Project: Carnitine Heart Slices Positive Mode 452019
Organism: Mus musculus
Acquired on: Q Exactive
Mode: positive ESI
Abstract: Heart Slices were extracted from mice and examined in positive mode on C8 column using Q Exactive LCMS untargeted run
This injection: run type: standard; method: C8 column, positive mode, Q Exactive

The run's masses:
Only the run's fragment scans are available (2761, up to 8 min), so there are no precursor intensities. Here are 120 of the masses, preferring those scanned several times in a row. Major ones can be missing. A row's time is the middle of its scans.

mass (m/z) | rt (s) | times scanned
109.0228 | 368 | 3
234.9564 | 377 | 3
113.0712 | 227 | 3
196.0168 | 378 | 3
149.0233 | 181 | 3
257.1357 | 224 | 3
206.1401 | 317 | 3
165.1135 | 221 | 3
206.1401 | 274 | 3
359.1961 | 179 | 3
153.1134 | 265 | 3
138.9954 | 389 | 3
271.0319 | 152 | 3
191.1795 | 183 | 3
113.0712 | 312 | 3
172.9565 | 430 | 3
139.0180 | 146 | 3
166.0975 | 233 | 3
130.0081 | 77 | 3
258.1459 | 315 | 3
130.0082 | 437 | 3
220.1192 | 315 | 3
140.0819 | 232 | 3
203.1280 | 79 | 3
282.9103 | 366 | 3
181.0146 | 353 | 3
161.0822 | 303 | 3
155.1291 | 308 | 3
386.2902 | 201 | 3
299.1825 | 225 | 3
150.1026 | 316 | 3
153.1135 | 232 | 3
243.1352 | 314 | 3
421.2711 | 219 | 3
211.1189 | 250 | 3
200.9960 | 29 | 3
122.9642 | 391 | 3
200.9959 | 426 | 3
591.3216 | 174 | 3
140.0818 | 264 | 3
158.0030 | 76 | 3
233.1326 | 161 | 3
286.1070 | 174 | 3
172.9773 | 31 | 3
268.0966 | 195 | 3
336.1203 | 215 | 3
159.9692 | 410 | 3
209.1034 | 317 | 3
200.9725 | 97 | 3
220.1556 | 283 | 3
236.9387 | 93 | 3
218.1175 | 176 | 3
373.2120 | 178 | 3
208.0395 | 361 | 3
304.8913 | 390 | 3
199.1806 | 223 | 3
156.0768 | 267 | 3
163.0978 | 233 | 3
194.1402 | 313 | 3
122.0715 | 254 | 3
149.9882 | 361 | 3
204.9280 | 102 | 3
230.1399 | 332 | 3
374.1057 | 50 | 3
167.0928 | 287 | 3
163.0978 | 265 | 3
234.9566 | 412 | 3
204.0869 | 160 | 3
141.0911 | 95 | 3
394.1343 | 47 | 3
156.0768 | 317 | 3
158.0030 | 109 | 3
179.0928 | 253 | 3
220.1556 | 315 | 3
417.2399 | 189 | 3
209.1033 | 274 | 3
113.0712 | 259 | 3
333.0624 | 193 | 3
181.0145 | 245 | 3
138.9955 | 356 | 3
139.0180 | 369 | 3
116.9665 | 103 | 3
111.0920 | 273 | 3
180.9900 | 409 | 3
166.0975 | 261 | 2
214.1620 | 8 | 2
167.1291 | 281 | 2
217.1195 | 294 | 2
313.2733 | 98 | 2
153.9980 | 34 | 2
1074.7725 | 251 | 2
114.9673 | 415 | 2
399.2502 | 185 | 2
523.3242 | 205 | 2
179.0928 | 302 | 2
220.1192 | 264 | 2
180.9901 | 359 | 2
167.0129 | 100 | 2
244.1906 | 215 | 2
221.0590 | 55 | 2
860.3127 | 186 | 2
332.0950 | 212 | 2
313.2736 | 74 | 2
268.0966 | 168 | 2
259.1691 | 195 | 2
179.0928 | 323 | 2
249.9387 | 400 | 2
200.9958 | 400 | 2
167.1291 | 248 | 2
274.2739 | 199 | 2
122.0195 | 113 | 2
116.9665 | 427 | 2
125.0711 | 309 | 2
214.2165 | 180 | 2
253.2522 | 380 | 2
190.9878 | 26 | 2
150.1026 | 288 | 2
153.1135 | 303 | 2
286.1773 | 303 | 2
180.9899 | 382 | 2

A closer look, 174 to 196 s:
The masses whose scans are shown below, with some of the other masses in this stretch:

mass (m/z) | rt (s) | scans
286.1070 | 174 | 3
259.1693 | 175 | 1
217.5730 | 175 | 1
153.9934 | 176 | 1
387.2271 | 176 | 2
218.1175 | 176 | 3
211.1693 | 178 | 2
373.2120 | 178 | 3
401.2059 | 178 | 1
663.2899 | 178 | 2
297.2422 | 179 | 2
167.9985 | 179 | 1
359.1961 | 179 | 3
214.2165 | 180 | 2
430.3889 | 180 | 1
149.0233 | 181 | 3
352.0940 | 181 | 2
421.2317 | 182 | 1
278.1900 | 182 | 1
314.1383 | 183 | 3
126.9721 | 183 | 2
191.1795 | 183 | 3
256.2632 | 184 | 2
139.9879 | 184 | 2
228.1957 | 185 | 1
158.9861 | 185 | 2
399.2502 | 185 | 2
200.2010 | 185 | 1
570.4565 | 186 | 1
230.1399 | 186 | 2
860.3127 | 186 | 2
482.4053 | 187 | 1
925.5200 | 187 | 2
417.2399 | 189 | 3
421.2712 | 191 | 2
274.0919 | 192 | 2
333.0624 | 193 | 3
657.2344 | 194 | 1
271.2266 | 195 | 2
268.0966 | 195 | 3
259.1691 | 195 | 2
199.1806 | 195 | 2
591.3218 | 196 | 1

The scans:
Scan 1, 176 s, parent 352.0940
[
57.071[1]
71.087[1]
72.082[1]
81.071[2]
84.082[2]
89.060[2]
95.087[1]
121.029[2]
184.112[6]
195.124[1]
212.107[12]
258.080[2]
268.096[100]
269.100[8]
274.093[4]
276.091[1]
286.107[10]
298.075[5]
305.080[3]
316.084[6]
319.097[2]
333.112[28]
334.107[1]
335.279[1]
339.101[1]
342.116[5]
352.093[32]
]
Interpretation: C18H19NO4, seen as [M+K]+; assigned to Coumarin 314, CCOC(=O)c1cc2cc3c4c(c2oc1=O)CCCN4CCC3. Estimated probability 0.95.
Structure candidates for C18H19NO4 [M+K]+, most likely first: Coumarin 314, CCOC(=O)c1cc2cc3c4c(c2oc1=O)CCCN4CCC3 (0.95); other (0.05)
Annotated peaks: 352.093 precursor; 286.107 C16H16NO4+ (*OC(=O)c1cc2cc3c4c(c2oc1=O)CCCN4CCC3); 268.096 C16H14NO3+ (*C(=O)c1cc2cc3c4c(c2oc1=O)CCCN4CCC3); 212.107 C14H14NO+; 184.112 C13H14N+

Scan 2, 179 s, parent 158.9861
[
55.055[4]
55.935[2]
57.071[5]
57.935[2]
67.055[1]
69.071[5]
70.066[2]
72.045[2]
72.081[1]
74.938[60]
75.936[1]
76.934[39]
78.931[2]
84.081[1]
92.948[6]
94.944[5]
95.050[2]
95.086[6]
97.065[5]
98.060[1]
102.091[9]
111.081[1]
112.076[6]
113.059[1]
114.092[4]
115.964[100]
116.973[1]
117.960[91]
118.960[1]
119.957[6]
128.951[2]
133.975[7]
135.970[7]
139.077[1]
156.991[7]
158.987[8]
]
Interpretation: Likely inorganic or metal-containing ion. Estimated probability 0.80.

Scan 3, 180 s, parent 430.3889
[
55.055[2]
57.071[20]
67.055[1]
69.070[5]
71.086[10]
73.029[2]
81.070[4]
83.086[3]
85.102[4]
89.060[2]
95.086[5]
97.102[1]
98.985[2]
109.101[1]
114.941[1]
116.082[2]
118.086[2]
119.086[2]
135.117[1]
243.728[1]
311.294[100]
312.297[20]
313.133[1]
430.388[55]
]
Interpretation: Ion formula C25H52NO4+; adduct and structure open. Estimated probability 0.93. Likely class: Fatty Acyls.
Structure candidates for C25H52NO4 [M]+, most likely first: bis(2-hydroxyethyl)-methyl-(2-octadecanoyloxyethyl)azanium, CCCCCCCCCCCCCCCCCC(=O)OCC[N+](C)(CCO)CCO (0.36); other (0.64)
Annotated peaks: 430.388 precursor; 311.294 C20H39O2+; 95.086 C7H11+; 85.102 C6H13+; 81.070 C6H9+; 71.086 C5H11+; 69.070 C5H9+; 57.071 C4H9+

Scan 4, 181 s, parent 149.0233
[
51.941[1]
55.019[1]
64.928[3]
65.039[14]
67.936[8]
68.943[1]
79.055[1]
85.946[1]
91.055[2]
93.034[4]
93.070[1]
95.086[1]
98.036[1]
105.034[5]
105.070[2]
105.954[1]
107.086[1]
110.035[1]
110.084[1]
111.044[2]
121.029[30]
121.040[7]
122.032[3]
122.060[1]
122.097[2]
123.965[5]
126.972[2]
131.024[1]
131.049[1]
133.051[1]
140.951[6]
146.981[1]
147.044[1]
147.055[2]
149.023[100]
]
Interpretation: Ion formula C8H5O3+; adduct and structure open. Estimated probability 1.00.
Annotated peaks: 149.023 precursor; 121.029 C7H5O2+ loss of CO; 105.034 C7H5O+ loss of CO2; 93.034 C6H5O+ loss of C2O2; 65.039 C5H5+ loss of C3O3

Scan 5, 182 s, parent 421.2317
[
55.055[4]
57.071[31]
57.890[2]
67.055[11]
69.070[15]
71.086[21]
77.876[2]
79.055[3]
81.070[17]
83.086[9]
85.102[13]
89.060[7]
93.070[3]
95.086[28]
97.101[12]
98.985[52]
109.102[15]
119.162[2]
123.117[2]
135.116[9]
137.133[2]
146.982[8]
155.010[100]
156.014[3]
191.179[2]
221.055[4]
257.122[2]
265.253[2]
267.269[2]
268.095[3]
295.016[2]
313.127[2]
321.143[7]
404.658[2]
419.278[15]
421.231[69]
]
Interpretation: Tentatively Tri(butoxyethyl)phosphate, CCCCOCCOP(=O)(OCCOCCCC)OCCOCCCC or a related isomer (C18H39O7P, [M+Na]+). This scan alone may not settle the call. Estimated probability 0.54.
Structure candidates for C18H39O7P [M+Na]+, most likely first: Tri(butoxyethyl)phosphate, CCCCOCCOP(=O)(OCCOCCCC)OCCOCCCC (0.18); other (0.82)
Annotated peaks: 421.231 precursor; 221.055 C6H15NaO5P+; 146.982 C2H5NaO4P+; 135.116 C10H15+; 109.102 C8H13+; 97.101 C7H13+; 95.086 C7H11+; 89.060 C4H9O2+; 85.102 C6H13+; 83.086 C6H11+; 81.070 C6H9+; 71.086 C5H11+; 69.070 C5H9+; 67.055 C5H7+; 57.071 C4H9+; 55.055 C4H7+

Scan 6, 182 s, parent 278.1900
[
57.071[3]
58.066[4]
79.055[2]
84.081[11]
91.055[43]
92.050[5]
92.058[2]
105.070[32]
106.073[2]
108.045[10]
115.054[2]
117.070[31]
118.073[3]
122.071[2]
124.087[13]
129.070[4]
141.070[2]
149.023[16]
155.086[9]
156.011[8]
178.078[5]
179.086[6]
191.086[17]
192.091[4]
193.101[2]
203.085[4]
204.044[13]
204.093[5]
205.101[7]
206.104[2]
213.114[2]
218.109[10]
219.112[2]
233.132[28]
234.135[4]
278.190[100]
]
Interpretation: Ion formula C20H24N+; adduct and structure open. Estimated probability 1.00. Likely class: Dibenzocycloheptenes.
Annotated peaks: 278.190 precursor; 233.132 C18H17+ loss of C2H7N; 218.109 C17H14+•; 205.101 C16H13+ loss of C4H11N; 204.093 C16H12+•; 193.101 C15H13+ loss of C5H11N; 191.086 C15H11+ loss of C5H13N; 179.086 C14H11+ loss of C6H13N; 178.078 C14H10+•; 155.086 C12H11+; 141.070 C11H9+; 129.070 C10H9+; 117.070 C9H9+; 115.054 C9H7+; 105.070 C8H9+; 92.050 C6H6N+; 91.055 C7H7+; 84.081 C5H10N+; 58.066 C3H8N+; 57.071 C4H9+

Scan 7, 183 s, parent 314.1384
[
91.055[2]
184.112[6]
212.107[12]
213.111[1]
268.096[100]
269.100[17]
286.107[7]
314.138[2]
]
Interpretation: Ion formula C18H20NO4+; adduct and structure open. Estimated probability 1.00. Likely class: Coumarins and derivatives.
Annotated peaks: 314.138 precursor; 286.107 C16H16NO4+ loss of C2H4; 268.096 C16H14NO3+ loss of C2H6O; 212.107 C14H14NO+; 184.112 C13H14N+

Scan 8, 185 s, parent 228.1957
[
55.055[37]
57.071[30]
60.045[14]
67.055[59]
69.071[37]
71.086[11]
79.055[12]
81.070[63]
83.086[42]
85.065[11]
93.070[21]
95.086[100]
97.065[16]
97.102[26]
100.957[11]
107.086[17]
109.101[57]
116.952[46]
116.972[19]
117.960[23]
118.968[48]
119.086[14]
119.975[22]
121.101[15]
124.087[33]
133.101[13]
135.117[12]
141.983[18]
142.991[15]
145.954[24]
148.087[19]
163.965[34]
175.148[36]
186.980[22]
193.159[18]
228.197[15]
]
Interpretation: Ion C13H26NO2+, likely [M+H]+ of C13H25NO2; structure open. Estimated probability 0.83.
Structure candidates for C13H25NO2 [M+H]+, most likely first: 1-(heptan-2-ylamino)cyclopentane-1-carboxylic acid, CCCCCC(C)NC1(C(=O)O)CCCC1 (0.41); other (0.59)
Annotated peaks: 228.197 precursor; 193.159 C13H21O+ loss of H2O + NH3; 175.148 C13H19+ loss of 2 H2O + NH3; 135.117 C10H15+; 133.101 C10H13+; 121.101 C9H13+; 119.086 C9H11+; 109.101 C8H13+; 107.086 C8H11+; 97.102 C7H13+; 97.065 C6H9O+; 95.086 C7H11+; 93.070 C7H9+; 85.065 C5H9O+; 83.086 C6H11+; 81.070 C6H9+; 79.055 C6H7+; 71.086 C5H11+; 69.071 C5H9+; 67.055 C5H7+; 60.045 C2H6NO+; 57.071 C4H9+; 55.055 C4H7+

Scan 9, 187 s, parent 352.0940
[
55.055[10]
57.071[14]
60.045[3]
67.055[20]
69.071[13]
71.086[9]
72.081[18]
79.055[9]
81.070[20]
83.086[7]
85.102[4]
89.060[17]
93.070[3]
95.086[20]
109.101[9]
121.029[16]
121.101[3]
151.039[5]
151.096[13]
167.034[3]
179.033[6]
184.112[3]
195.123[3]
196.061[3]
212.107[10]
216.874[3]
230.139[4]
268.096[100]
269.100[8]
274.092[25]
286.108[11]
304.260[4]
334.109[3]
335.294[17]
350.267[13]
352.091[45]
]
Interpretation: [M+K]+ of C18H19NO4, probably Coumarin 314, CCOC(=O)c1cc2cc3c4c(c2oc1=O)CCCN4CCC3. This scan alone may not settle the call. Estimated probability 0.84.
Structure candidates for C18H19NO4 [M+K]+, most likely first: Coumarin 314, CCOC(=O)c1cc2cc3c4c(c2oc1=O)CCCN4CCC3 (0.84); other (0.16)
Annotated peaks: 352.091 precursor; 286.108 C16H16NO4+ (*OC(=O)c1cc2cc3c4c(c2oc1=O)CCCN4CCC3); 268.096 C16H14NO3+ (*C(=O)c1cc2cc3c4c(c2oc1=O)CCCN4CCC3); 212.107 C14H14NO+; 179.033 C9H7O4+; 151.039 C8H7O3+; 121.029 C7H5O2+; 109.101 C8H13+; 95.086 C7H11+; 83.086 C6H11+; 81.070 C6H9+; 79.055 C6H7+; 72.081 C4H10N+; 71.086 C5H11+; 69.071 C5H9+; 67.055 C5H7+; 57.071 C4H9+; 55.055 C4H7+

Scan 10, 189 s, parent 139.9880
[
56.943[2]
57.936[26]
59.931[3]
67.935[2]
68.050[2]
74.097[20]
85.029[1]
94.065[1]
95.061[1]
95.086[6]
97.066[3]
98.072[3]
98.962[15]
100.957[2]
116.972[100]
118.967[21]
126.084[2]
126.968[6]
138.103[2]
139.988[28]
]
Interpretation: Likely inorganic or metal-containing ion. Estimated probability 0.80.

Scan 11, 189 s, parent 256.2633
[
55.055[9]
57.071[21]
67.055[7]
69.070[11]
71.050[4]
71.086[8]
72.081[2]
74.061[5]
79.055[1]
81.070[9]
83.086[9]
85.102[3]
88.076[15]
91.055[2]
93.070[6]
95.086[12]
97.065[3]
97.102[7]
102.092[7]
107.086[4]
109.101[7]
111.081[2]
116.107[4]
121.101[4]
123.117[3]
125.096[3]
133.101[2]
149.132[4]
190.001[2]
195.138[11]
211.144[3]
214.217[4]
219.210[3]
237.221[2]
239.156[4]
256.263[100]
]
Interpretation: Tentatively Palmitamide, CCCCCCCCCCCCCCCC(N)=O or a related isomer (C16H33NO, [M+H]+). Estimated probability 0.59.
Annotated peaks: 256.263 precursor; 214.217 C13H28NO+ loss of C3H6; 125.096 C8H13O+; 123.117 C9H15+; 121.101 C9H13+; 116.107 C6H14NO+; 111.081 C7H11O+; 109.101 C8H13+; 107.086 C8H11+; 102.092 C5H12NO+; 97.102 C7H13+; 97.065 C6H9O+; 95.086 C7H11+; 93.070 C7H9+; 88.076 C4H10NO+; 85.102 C6H13+; 83.086 C6H11+; 81.070 C6H9+; 79.055 C6H7+; 74.061 C3H8NO+; 72.081 C4H10N+; 71.086 C5H11+; 71.050 C4H7O+; 69.070 C5H9+; 67.055 C5H7+; 57.071 C4H9+; 55.055 C4H7+

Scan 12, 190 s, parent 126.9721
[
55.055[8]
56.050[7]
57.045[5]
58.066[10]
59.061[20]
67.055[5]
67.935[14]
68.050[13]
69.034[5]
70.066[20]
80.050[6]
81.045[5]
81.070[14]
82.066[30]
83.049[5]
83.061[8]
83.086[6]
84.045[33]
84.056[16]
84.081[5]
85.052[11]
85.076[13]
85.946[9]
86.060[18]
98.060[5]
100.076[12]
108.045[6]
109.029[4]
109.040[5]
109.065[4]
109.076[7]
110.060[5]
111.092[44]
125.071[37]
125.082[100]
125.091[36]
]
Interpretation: No formula scored well. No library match.

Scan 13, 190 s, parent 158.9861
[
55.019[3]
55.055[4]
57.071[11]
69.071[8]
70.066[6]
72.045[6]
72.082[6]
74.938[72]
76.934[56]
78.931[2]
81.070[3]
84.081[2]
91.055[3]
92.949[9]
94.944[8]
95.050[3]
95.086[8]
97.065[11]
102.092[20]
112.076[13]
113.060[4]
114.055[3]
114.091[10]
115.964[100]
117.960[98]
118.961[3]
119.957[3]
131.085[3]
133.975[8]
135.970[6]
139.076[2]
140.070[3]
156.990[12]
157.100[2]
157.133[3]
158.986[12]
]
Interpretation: Likely inorganic or metal-containing ion. This scan alone may not settle the call. Estimated probability 0.78.

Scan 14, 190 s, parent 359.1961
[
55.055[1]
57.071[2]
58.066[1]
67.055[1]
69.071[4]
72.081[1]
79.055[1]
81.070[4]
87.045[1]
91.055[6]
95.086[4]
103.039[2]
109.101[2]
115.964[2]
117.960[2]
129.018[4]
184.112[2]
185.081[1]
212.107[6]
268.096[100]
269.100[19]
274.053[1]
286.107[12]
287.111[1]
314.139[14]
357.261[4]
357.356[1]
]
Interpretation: Ion formula C20H27N2O4+; adduct and structure open. Some main peaks are unassigned, so the spectrum may be mixed.

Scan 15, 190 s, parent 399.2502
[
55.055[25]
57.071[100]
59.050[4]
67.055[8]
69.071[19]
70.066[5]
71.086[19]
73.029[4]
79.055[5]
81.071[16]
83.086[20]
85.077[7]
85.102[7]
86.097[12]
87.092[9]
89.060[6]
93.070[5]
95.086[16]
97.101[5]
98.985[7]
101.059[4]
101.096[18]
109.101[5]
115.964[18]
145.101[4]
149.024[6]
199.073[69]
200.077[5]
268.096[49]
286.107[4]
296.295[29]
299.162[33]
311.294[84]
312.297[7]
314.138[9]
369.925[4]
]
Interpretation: Comes out with scan 5, and together they fit one molecule, C18H39O7P, as [M+Na]+ there and [M+H]+ here. Without that clue: Small ions: 101.096 C6H13O+, 95.086 C7H11+, 87.092 C4H11N2+, 85.102 C6H13+, 85.077 C4H9N2+, 83.086 C6H11+, 71.086 C5H11+. No formula scored well. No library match.

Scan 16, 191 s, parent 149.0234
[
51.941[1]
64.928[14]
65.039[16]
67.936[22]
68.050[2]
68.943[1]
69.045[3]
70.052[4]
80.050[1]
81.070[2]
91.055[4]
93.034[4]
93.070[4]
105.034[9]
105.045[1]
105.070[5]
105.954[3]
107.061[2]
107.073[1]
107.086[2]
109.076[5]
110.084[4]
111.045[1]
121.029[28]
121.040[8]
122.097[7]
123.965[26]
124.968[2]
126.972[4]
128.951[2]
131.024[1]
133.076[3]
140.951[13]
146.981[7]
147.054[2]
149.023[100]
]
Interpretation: Ion formula C8H5O3+; adduct and structure open.

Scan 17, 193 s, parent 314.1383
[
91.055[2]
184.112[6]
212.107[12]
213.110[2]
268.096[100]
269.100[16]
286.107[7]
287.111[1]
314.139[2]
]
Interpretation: [M+H]+ of C18H19NO4, probably Coumarin 314, CCOC(=O)c1cc2cc3c4c(c2oc1=O)CCCN4CCC3. Estimated probability 0.90. Likely class: Coumarins and derivatives.
Structure candidates for C18H19NO4 [M+H]+, most likely first: Coumarin 314, CCOC(=O)c1cc2cc3c4c(c2oc1=O)CCCN4CCC3 (0.90); other (0.10)
Annotated peaks: 314.139 precursor; 286.107 C16H16NO4+ loss of C2H4; 268.096 C16H14NO3+ loss of C2H6O; 212.107 C14H14NO+; 184.112 C13H14N+

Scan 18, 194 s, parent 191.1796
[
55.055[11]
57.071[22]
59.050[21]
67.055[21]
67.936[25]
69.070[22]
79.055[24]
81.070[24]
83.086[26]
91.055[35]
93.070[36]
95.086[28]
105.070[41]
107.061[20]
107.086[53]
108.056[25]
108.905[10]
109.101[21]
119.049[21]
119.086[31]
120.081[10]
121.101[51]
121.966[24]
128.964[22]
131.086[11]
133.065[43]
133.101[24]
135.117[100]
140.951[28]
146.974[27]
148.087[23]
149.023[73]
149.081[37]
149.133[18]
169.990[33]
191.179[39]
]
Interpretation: Neutral losses: C3H6 to 149.133, C4H8 to 135.117. Small ions: 149.133 C11H17+, 135.117 C10H15+, 133.101 C10H13+, 121.101 C9H13+, 119.086 C9H11+, 109.101 C8H13+, 107.086 C8H11+, 105.070 C8H9+, 95.086 C7H11+, 93.070 C7H9+, 91.055 C7H7+, 83.086 C6H11+, 81.070 C6H9+, 79.055 C6H7+, 69.070 C5H9+. Possible markers: 91.055 (benzyl or tropylium). No formula scored well. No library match.

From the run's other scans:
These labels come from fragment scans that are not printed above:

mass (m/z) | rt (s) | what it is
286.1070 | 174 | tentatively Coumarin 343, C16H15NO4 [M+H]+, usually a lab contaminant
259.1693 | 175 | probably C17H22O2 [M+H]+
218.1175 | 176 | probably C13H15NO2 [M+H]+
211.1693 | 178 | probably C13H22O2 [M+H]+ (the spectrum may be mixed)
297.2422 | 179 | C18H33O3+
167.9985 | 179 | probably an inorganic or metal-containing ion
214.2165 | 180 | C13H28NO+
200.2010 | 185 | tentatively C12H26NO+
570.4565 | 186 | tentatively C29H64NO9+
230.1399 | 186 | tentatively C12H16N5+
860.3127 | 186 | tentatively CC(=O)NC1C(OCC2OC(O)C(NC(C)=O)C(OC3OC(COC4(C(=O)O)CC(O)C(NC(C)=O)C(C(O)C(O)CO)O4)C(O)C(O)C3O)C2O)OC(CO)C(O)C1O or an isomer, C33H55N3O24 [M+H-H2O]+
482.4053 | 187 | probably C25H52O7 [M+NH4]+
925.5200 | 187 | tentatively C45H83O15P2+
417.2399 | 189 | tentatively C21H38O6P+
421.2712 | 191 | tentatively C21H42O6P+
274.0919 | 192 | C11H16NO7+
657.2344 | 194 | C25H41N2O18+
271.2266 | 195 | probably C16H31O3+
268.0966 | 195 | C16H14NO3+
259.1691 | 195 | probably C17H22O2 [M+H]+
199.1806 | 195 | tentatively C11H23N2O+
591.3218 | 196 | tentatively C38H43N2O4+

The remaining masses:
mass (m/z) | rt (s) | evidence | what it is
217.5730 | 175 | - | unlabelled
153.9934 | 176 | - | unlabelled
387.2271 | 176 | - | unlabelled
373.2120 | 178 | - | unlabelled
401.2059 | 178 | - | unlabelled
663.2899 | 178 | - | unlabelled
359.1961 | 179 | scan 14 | probably C20H27N2O4+ (the spectrum may be mixed)
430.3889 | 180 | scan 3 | C25H52NO4+
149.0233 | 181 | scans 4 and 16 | C8H5O3+
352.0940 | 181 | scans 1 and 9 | Coumarin 314, C18H19NO4 [M+K]+, usually a lab contaminant
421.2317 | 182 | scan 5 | tentatively Tri(butoxyethyl)phosphate or an isomer, C18H39O7P [M+Na]+, usually a lab contaminant
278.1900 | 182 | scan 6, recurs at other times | C20H24N+ (perhaps background, or a peak's tail)
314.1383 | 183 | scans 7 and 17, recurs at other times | likely Coumarin 314, C18H19NO4 [M+H]+, usually a lab contaminant (perhaps background, or a peak's tail)
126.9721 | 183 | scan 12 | unlabelled
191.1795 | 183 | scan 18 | unlabelled
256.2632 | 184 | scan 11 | tentatively Palmitamide or an isomer, C16H33NO [M+H]+, usually a lab contaminant
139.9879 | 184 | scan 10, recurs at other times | probably an inorganic or metal-containing ion (perhaps background, or a peak's tail)
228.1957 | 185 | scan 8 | probably C13H25NO2 [M+H]+
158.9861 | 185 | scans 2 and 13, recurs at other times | probably an inorganic or metal-containing ion (perhaps background, or a peak's tail)
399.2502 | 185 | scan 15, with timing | probably [M+H]+ of the molecule that gives 421.2317 (tentatively Tri(butoxyethyl)phosphate or an isomer), usually a lab contaminant
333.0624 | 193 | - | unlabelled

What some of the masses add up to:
- At 182 s, 2 masses probably come from one molecule, tentatively Tri(butoxyethyl)phosphate or an isomer (C18H39O7P), usually a lab contaminant: 421.2317 [M+Na]+ and 399.2502 [M+H]+.